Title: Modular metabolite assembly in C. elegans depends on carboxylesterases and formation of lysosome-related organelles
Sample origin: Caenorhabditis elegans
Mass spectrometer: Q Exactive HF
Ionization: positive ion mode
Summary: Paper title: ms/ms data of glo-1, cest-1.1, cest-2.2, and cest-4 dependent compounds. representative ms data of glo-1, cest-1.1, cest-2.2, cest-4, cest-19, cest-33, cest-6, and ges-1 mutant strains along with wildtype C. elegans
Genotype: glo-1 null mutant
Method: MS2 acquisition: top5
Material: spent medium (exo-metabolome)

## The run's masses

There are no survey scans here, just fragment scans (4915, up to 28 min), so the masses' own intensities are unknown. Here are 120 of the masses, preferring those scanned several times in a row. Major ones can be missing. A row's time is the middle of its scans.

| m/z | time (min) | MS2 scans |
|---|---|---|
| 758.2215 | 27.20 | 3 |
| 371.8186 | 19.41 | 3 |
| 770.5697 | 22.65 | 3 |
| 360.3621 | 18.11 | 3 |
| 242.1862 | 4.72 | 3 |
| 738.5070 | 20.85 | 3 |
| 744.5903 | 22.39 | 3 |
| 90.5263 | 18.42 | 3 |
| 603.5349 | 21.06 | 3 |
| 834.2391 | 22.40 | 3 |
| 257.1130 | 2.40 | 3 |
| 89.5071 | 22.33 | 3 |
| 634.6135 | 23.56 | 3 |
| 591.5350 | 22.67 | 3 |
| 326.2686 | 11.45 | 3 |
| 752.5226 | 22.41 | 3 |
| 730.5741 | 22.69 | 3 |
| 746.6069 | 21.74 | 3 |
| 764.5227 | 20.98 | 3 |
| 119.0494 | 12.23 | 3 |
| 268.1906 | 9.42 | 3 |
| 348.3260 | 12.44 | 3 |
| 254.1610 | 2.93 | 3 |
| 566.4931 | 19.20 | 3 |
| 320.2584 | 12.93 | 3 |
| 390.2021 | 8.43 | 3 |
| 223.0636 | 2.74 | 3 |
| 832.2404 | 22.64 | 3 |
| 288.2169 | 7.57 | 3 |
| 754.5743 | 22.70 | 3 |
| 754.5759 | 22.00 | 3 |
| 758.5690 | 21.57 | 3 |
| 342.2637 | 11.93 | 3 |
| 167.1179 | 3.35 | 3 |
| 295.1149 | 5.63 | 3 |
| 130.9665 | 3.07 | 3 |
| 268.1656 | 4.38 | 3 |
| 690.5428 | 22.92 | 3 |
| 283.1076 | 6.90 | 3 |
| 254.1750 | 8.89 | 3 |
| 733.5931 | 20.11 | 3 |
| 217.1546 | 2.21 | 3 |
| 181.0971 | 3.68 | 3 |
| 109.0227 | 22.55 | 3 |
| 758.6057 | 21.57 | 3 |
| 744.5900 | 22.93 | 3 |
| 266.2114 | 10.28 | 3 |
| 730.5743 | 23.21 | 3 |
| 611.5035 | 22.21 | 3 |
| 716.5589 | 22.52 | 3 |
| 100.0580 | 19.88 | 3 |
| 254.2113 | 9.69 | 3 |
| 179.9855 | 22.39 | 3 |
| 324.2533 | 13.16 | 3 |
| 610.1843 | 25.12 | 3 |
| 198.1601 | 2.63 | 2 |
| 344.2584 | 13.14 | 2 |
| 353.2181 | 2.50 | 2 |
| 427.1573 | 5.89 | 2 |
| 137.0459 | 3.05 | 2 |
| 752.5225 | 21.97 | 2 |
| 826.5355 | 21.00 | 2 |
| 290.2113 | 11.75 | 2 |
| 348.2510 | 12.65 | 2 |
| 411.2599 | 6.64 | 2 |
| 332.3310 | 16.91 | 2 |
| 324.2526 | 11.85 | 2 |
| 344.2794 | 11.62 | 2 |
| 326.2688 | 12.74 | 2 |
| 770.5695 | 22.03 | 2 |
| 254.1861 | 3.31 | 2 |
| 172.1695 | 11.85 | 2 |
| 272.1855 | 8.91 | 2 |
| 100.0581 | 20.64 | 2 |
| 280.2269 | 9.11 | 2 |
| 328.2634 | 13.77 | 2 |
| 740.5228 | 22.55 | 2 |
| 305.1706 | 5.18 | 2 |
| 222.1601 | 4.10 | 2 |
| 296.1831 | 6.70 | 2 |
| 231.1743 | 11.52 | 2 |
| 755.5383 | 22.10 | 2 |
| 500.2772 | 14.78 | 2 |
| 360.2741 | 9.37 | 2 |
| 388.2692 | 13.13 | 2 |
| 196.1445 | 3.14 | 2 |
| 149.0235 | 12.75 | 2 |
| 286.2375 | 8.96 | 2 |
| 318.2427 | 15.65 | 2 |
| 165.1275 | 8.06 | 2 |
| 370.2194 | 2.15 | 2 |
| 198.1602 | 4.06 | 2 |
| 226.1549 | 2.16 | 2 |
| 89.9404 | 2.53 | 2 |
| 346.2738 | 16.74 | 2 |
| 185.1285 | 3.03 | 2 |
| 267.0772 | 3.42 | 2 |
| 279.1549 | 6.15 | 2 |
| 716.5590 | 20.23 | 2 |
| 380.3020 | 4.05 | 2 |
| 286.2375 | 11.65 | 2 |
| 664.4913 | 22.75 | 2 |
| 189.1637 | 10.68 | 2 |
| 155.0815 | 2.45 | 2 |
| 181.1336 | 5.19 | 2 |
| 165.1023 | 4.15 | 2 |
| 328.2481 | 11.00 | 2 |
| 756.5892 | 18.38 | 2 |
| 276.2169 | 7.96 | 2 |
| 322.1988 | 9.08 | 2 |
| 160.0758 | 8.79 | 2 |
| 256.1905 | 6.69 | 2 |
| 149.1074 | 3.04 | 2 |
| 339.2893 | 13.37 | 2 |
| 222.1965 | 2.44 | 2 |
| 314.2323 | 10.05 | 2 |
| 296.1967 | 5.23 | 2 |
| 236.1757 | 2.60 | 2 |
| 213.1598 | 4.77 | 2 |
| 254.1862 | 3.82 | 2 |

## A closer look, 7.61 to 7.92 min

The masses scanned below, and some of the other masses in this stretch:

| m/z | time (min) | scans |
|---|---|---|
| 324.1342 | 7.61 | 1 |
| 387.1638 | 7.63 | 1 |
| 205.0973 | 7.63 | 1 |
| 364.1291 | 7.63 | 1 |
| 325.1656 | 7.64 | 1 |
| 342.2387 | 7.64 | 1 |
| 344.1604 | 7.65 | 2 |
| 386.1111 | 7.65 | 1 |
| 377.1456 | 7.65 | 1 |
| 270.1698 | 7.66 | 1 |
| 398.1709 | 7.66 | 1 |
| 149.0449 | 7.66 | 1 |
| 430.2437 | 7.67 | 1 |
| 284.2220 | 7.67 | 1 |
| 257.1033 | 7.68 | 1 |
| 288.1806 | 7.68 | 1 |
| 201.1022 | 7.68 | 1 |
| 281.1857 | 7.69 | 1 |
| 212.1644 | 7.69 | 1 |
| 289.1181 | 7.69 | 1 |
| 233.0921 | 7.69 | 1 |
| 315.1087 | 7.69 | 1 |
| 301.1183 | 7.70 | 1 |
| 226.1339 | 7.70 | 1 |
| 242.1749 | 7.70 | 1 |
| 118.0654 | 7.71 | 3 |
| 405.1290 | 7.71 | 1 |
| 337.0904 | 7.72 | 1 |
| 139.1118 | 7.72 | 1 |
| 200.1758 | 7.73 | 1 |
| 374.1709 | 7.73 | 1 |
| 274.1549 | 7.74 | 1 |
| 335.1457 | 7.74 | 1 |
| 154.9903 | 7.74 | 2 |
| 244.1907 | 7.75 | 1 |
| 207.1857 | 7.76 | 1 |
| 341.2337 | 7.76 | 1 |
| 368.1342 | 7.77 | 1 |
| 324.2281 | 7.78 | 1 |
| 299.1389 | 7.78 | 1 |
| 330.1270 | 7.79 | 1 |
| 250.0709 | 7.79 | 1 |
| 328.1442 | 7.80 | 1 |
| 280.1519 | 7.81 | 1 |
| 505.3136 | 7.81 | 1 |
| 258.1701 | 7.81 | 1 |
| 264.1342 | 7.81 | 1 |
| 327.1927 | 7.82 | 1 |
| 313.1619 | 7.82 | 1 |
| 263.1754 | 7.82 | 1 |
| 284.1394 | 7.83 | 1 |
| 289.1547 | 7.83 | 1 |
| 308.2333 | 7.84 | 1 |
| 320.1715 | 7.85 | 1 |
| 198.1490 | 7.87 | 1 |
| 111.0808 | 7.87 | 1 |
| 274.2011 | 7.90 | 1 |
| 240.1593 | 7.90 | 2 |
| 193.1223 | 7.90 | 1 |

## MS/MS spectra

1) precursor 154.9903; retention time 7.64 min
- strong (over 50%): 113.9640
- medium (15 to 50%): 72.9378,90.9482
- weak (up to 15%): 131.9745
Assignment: Likely inorganic or metal-containing ion.

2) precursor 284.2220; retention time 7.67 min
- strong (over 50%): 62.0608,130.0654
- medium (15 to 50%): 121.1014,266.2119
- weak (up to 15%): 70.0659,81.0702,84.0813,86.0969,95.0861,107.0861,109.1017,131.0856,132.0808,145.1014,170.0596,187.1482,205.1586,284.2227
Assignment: Tentatively the lipid NAE 14:2;O (C16H29NO3, [M+H]+).
Peak assignments: 62.0608: C2H8NO+ | 70.0659: C4H8N+ | 81.0702: C6H9+ | 84.0813: C5H10N+ | 86.0969: C5H12N+ | 95.0861: C7H11+ | 107.0861: C8H11+ | 109.1017: C8H13+ | 121.1014: C9H13+ | 130.0654: C9H8N+ | 131.0856: C10H11+ | 132.0808: C9H10N+ | 145.1014: C11H13+ | 187.1482: C14H19+ | 205.1586: C14H21O+ | 266.2119: C16H28NO2+ | 284.2227: precursor

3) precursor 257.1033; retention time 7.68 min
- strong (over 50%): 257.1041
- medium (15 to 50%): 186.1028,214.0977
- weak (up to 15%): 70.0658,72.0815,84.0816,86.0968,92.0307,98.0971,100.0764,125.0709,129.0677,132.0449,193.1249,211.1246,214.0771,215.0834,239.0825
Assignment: [M+H]+ of C13H12N4O2; a weak lead is Lumiflavin, Cc1cc2nc3c(O)nc(=O)nc-3n(C)c2cc1C or something close to it. Likely class: Pteridines and derivatives.
Chance of each structure for C13H12N4O2 [M+H]+: 0.45 Lumiflavin, Cc1cc2nc3c(O)nc(=O)nc-3n(C)c2cc1C | 0.55 none of these
Peak assignments: 125.0709: C6H9N2O+ | 186.1028: C11H12N3+ | 214.0977: C12H12N3O+ | 257.1041: precursor

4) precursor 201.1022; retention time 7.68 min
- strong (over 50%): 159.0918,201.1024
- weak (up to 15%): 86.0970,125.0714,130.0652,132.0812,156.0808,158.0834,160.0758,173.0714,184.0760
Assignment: Composition C12H13N2O+; not identified further.
Peak assignments: 132.0812: C9H10N+ | 159.0918: C10H11N2+ | 160.0758: C10H10NO+ | 173.0714: C10H9N2O+ | 184.0760: C12H10NO+ | 201.1024: precursor

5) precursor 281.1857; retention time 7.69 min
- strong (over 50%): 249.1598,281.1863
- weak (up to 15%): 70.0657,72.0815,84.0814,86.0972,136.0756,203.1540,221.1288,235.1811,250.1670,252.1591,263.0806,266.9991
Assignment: Composition C15H25N2O3+; not identified further.

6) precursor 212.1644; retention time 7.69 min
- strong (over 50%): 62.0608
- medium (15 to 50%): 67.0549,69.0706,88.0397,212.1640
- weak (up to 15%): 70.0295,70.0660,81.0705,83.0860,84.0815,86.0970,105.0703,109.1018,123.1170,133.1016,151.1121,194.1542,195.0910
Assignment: Composition C12H22NO2+; not identified further. Likely class: Organonitrogen compounds.
Peak assignments: 62.0608: C2H8NO+ | 67.0549: C5H7+ | 69.0706: C5H9+ | 70.0295: C3H4NO+ | 70.0660: C4H8N+ | 81.0705: C6H9+ | 83.0860: C6H11+ | 84.0815: C5H10N+ | 86.0970: C5H12N+ | 88.0397: C3H6NO2+ | 105.0703: C8H9+ | 109.1018: C8H13+ | 123.1170: C9H15+ | 133.1016: C10H13+ | 151.1121: C10H15O+ | 194.1542: C12H20NO+ | 212.1640: precursor

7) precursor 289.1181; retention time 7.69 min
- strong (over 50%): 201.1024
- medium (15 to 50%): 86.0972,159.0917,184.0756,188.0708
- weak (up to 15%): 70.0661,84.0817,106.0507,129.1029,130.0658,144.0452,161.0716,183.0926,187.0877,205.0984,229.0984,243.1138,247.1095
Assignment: Precursor loses C2H4O2 to 229.0984. Low-mass fragments fit 130.0658 C9H8N+, 129.1029 C6H13N2O+, 106.0507 C3H8NO3+, 86.0972 C5H12N+.

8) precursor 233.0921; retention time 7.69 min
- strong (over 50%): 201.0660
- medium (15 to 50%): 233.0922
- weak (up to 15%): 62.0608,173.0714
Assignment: C12H13N2O3+; most likely C12H12N2O3 as [M+H]+. No structure assigned.
Chance of each structure for C12H12N2O3 [M+H]+: 0.13 methyl 3-(4-oxo-4aH-quinazolin-2-yl)propanoate, COC(=O)CCC1=NC(=O)C2C=CC=CC2=N1 | 0.12 methyl 3-(3-oxo-4H-quinoxalin-2-yl)propanoate, COC(=O)CCc1nc2ccccc2[nH]c1=O | 0.05 methyl 2-(2-oxo-1,5-dihydro-1,5-benzodiazepin-4-yl)acetate, COC(=O)CC1=CC(=O)Nc2ccccc2N1 | 0.70 none of these
Peak assignments: 173.0714: C10H9N2O+ | 201.0660: C11H9N2O2+ | 233.0922: precursor

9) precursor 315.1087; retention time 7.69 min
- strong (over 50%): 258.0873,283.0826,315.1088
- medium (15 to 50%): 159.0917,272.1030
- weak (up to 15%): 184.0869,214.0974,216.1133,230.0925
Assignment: C15H15N4O4+; most likely C15H14N4O4 as [M+H]+. No structure assigned.

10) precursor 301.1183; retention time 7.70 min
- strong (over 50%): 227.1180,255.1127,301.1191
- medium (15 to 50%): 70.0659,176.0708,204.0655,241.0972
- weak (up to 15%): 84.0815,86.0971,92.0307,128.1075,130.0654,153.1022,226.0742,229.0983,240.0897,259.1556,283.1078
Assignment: C16H17N2O4+; most likely C16H16N2O4 as [M+H]+. No structure assigned.
Peak assignments: 70.0659: C4H8N+ | 84.0815: C5H10N+ | 130.0654: C9H8N+ | 153.1022: C8H13N2O+ | 176.0708: C10H10NO2+ | 204.0655: C11H10NO3+ | 227.1180: C14H15N2O+ | 229.0983: C13H13N2O2+ | 301.1191: precursor

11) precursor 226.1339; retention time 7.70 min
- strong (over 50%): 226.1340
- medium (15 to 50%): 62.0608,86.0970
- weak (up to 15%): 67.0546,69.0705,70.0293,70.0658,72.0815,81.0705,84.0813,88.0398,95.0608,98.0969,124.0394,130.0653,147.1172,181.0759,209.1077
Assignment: Precursor loses NH3 to 209.1077. Low-mass fragments fit 147.1172 C11H15+, 130.0653 C9H8N+, 98.0969 C6H12N+, 95.0608 C5H7N2+, 86.0970 C5H12N+, 84.0813 C5H10N+, 81.0705 C6H9+, 72.0815 C4H10N+, 70.0658 C4H8N+, 69.0705 C5H9+, 67.0546 C5H7+, 62.0608 C2H8NO+. Possible markers: 86.0970 (leucine or isoleucine immonium), 70.0658 (proline immonium).

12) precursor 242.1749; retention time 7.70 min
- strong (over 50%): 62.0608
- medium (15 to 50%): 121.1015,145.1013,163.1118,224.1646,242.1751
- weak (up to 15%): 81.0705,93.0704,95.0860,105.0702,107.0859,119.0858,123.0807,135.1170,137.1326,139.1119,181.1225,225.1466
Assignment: C13H24NO3+; most likely C13H23NO3 as [M+H]+. No structure assigned. Likely class: Organonitrogen compounds.
Peak assignments: 62.0608: C2H8NO+ | 81.0705: C6H9+ | 93.0704: C7H9+ | 95.0860: C7H11+ | 119.0858: C9H11+ | 121.1015: C9H13+ | 123.0807: C8H11O+ | 135.1170: C10H15+ | 139.1119: C9H15O+ | 145.1013: C11H13+ | 163.1118: C11H15O+ | 181.1225: C11H17O2+ | 224.1646: C13H22NO2+ | 242.1751: precursor

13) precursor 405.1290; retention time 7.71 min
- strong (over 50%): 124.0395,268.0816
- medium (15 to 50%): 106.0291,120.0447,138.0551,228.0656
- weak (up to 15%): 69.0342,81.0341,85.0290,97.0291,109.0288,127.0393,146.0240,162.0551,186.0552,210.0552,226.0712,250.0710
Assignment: Low-mass fragments fit 138.0551 C7H8NO2+, 127.0393 C6H7O3+, 124.0395 C6H6NO2+, 109.0288 C6H5O2+, 85.0290 C4H5O2+, 81.0341 C5H5O+.

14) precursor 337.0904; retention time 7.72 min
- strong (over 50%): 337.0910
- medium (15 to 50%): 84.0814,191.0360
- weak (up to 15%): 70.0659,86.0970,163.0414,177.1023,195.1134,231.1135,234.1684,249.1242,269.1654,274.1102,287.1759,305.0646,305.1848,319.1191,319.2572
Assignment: Comes out with scan 9, and together they fit one molecule, C15H14N4O4, as [M+H]+ there and [M+Na]+ here. So this ion is probably C15H14N4NaO4+.

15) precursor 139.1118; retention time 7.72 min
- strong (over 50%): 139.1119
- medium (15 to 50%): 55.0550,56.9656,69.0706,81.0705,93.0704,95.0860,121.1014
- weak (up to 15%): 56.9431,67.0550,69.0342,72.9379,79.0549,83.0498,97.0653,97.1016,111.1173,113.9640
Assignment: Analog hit: 10-Hydroxydecanoic acid | O=C(O)CCCCCCCCCO | [M+H-2H2O]+ | delta -14.0157 | -CH2. Ion formula C9H15O+. The formula is firmer than the structure.
Peak assignments: 55.0550: C4H7+ | 67.0550: C5H7+ | 69.0342: C4H5O+ | 69.0706: C5H9+ | 79.0549: C6H7+ | 81.0705: C6H9+ | 83.0498: C5H7O+ | 93.0704: C7H9+ | 95.0860: C7H11+ | 97.0653: C6H9O+ | 97.1016: C7H13+ | 111.1173: C8H15+ | 121.1014: C9H13+ | 139.1119: precursor

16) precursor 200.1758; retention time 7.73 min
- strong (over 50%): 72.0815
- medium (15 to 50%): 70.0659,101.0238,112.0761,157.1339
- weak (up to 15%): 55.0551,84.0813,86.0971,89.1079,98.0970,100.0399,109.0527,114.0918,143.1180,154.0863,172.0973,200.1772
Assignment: Composition C10H22N3O+; not identified further.
Peak assignments: 55.0551: C4H7+ | 70.0659: C4H8N+ | 72.0815: C4H10N+ | 84.0813: C5H10N+ | 89.1079: C4H13N2+ | 112.0761: C6H10NO+ | 114.0918: C6H12NO+ | 143.1180: C7H15N2O+ | 157.1339: C8H17N2O+ | 200.1772: precursor

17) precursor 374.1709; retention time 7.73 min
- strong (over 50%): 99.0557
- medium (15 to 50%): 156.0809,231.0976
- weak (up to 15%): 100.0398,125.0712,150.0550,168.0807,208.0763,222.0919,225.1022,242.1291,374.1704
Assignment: C19H24N3O5+; most likely C19H23N3O5 as [M+H]+. No structure assigned.
Peak assignments: 99.0557: C4H7N2O+ | 125.0712: C6H9N2O+ | 156.0809: C11H10N+ | 231.0976: C9H15N2O5+ | 242.1291: C14H16N3O+ | 374.1704: precursor

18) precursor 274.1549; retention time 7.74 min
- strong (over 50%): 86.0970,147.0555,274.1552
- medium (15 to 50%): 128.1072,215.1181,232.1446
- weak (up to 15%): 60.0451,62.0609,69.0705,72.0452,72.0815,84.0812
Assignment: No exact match. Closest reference: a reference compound, COc1cc(NC(C)CCCNC(C)=O)c2ncccc2c1 ([M+H]+ 302.1863), shifted by -28.0313 (-C2H4). Formula C15H19N3O2, [M+H]+. Treat the relationship as a lead only.
Peak assignments: 60.0451: C2H6NO+ | 69.0705: C5H9+ | 72.0452: C3H6NO+ | 86.0970: C5H12N+ | 128.1072: C7H14NO+ | 147.0555: C8H7N2O+ | 215.1181: C13H15N2O+ | 274.1552: precursor

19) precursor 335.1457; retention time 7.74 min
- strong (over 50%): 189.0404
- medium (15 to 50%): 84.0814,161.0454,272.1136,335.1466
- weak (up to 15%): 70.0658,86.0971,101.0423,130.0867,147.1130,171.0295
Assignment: Likely Lipoyllysine, NC(CCCCNC(=O)CCCCC1CCSS1)C(=O)O (C14H26N2O3S2, [M+H]+). Likely class: Dithiolanes.
Chance of each structure for C14H26N2O3S2 [M+H]+: 0.72 Lipoyllysine, NC(CCCCNC(=O)CCCCC1CCSS1)C(=O)O | 0.04 6-amino-2-[5-(dithiolan-3-yl)pentanoylamino]hexanoic acid, NCCCCC(NC(=O)CCCCC1CCSS1)C(=O)O | 0.24 none of these
Peak assignments: 84.0814: C5H10N+ | 101.0423: C5H9S+ | 130.0867: C6H12NO2+ (*CCCCC(N)C(=O)O) | 147.1130: C6H15N2O2+ (*NCCCCC(N)C(=O)O) | 161.0454: C7H13S2+ (*CCCCC1CCSS1) | 189.0404: C8H13OS2+ (*C(=O)CCCCC1CCSS1) | 335.1466: precursor

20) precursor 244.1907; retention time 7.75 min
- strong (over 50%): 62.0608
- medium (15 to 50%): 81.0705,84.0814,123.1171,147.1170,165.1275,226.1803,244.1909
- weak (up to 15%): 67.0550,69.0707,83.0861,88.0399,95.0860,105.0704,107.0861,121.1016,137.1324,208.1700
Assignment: C13H26NO3+; most likely C13H25NO3 as [M+H]+. No structure assigned. Likely class: Organonitrogen compounds.
Chance of each structure for C13H25NO3 [M+H]+: 0.11 CC(=O)CCCCCCCCC(=O)NCCO (in silico) | 0.89 none of these
Peak assignments: 62.0608: C2H8NO+ | 81.0705: C6H9+ | 83.0861: C6H11+ | 84.0814: C5H10N+ | 88.0399: C3H6NO2+ | 95.0860: C7H11+ | 105.0704: C8H9+ | 107.0861: C8H11+ | 121.1016: C9H13+ | 123.1171: C9H15+ | 137.1324: C10H17+ | 147.1170: C11H15+ | 165.1275: C11H17O+ | 208.1700: C13H22NO+ | 226.1803: C13H24NO2+ | 244.1909: precursor

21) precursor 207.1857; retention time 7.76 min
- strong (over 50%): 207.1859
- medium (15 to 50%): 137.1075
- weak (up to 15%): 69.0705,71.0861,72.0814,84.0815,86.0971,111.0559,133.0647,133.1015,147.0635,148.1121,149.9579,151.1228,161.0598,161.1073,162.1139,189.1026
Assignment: C13H23N2+; most likely C13H22N2 as [M+H]+. No structure assigned.
Peak assignments: 69.0705: C5H9+ | 71.0861: C5H11+ | 72.0814: C4H10N+ | 84.0815: C5H10N+ | 86.0971: C5H12N+ | 133.1015: C10H13+ | 137.1075: C8H13N2+ | 148.1121: C10H14N+ | 151.1228: C9H15N2+ | 207.1859: precursor

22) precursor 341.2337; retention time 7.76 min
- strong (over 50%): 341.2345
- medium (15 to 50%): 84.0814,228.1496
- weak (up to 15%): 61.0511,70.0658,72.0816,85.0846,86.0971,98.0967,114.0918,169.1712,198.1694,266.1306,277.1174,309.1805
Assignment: Ion formula probably C20H29N4O+.
Peak assignments: 70.0658: C4H8N+ | 72.0816: C4H10N+ | 84.0814: C5H10N+ | 86.0971: C5H12N+ | 98.0967: C6H12N+ | 114.0918: C6H12NO+ | 169.1712: C10H21N2+ | 228.1496: C14H18N3+ | 341.2345: precursor

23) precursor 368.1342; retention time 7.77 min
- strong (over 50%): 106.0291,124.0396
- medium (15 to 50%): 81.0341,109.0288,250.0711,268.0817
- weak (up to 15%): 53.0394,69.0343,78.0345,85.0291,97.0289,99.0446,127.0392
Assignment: Ion formula probably C17H22NO8+.
Peak assignments: 69.0343: C4H5O+ | 81.0341: C5H5O+ | 85.0291: C4H5O2+ | 97.0289: C5H5O2+ | 99.0446: C5H7O2+ | 106.0291: C6H4NO+ | 109.0288: C6H5O2+ | 124.0396: C6H6NO2+ | 127.0392: C6H7O3+ | 250.0711: C12H12NO5+

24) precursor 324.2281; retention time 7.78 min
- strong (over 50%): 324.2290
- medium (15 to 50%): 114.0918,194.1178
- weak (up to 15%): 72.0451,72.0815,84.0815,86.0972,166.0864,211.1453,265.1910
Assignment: C17H30N3O3+; most likely C17H29N3O3 as [M+H]+. No structure assigned.
Peak assignments: 72.0815: C4H10N+ | 86.0972: C5H12N+ | 114.0918: C6H12NO+ | 166.0864: C9H12NO2+ | 194.1178: C11H16NO2+ | 324.2290: precursor

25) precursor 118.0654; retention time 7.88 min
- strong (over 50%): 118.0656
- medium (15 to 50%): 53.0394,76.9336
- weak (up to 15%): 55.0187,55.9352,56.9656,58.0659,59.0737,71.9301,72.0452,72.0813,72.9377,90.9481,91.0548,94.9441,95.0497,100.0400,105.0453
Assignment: Composition C8H8N+; not identified further.

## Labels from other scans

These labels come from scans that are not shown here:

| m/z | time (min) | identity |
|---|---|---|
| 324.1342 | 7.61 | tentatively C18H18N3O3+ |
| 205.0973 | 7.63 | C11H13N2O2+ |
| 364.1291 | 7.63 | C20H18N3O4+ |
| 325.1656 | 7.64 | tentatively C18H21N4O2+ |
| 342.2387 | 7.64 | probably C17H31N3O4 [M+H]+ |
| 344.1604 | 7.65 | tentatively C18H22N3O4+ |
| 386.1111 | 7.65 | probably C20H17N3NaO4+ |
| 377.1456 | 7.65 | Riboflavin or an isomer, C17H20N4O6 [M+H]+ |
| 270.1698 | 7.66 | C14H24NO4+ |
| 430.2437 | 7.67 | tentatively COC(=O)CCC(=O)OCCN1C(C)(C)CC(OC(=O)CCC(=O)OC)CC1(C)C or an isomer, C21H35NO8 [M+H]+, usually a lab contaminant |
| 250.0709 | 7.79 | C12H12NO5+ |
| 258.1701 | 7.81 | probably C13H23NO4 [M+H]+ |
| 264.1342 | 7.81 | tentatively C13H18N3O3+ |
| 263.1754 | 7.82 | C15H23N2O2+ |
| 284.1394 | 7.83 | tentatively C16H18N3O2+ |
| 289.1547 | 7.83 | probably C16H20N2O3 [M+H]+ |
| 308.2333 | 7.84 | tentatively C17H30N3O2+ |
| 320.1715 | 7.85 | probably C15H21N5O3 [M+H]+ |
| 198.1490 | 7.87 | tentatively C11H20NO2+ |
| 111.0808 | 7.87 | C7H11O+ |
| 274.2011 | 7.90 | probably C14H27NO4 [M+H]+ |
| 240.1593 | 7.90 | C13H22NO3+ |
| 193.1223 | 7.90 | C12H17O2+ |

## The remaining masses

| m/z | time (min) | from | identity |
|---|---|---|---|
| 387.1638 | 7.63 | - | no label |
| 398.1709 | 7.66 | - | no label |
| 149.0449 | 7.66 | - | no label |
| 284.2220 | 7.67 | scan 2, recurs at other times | tentatively NAE 14:2;O, C16H29NO3 [M+H]+ (perhaps background, or a peak's tail) |
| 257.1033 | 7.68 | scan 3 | tentatively Lumiflavin or an isomer, C13H12N4O2 [M+H]+ |
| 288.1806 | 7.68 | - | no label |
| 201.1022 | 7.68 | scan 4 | C12H13N2O+ |
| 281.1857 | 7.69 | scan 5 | probably C15H25N2O3+ |
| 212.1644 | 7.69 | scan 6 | C12H22NO2+ |
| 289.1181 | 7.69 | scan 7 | no label |
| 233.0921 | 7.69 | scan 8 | probably C12H12N2O3 [M+H]+ |
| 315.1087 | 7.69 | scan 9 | probably C15H14N4O4 [M+H]+ |
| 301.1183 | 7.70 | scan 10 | probably C16H16N2O4 [M+H]+ |
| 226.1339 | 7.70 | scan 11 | no label |
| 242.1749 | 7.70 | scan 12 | probably C13H23NO3 [M+H]+ |
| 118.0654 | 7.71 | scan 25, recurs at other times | probably C8H8N+ (perhaps background, or a peak's tail) |
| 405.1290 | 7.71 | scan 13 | no label |
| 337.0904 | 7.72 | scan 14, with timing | probably [M+Na]+ of the molecule that gives 315.1087 (C15H14N4O4) |
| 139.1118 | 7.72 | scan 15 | C9H15O+ |
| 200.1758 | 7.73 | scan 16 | C10H22N3O+ |
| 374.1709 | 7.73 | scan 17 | probably C19H23N3O5 [M+H]+ |
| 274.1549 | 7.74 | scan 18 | probably C15H19N3O2 [M+H]+ |
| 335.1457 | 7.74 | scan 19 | likely Lipoyllysine, C14H26N2O3S2 [M+H]+ |
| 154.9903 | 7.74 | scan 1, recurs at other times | probably an inorganic or metal-containing ion (perhaps background, or a peak's tail) |
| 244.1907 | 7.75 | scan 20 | probably C13H25NO3 [M+H]+ |
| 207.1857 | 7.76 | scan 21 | probably C13H22N2 [M+H]+ |
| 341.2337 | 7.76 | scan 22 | tentatively C20H29N4O+ |
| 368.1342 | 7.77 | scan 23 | tentatively C17H22NO8+ |
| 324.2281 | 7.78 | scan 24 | probably C17H29N3O3 [M+H]+ |
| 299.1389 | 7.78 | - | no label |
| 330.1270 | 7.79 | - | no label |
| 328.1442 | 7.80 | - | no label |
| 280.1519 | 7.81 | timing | probably [M+Na]+ of the molecule that gives 258.1701 (C13H23NO4) |
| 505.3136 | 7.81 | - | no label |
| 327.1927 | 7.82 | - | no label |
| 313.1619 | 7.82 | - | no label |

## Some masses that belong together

- At 7.69 min, 2 masses probably come from one molecule, C15H14N4O4: 315.1087 [M+H]+ and 337.0904 [M+Na]+.
- At 7.81 min, 2 masses probably come from one molecule, C13H23NO4: 258.1701 [M+H]+ and 280.1519 [M+Na]+.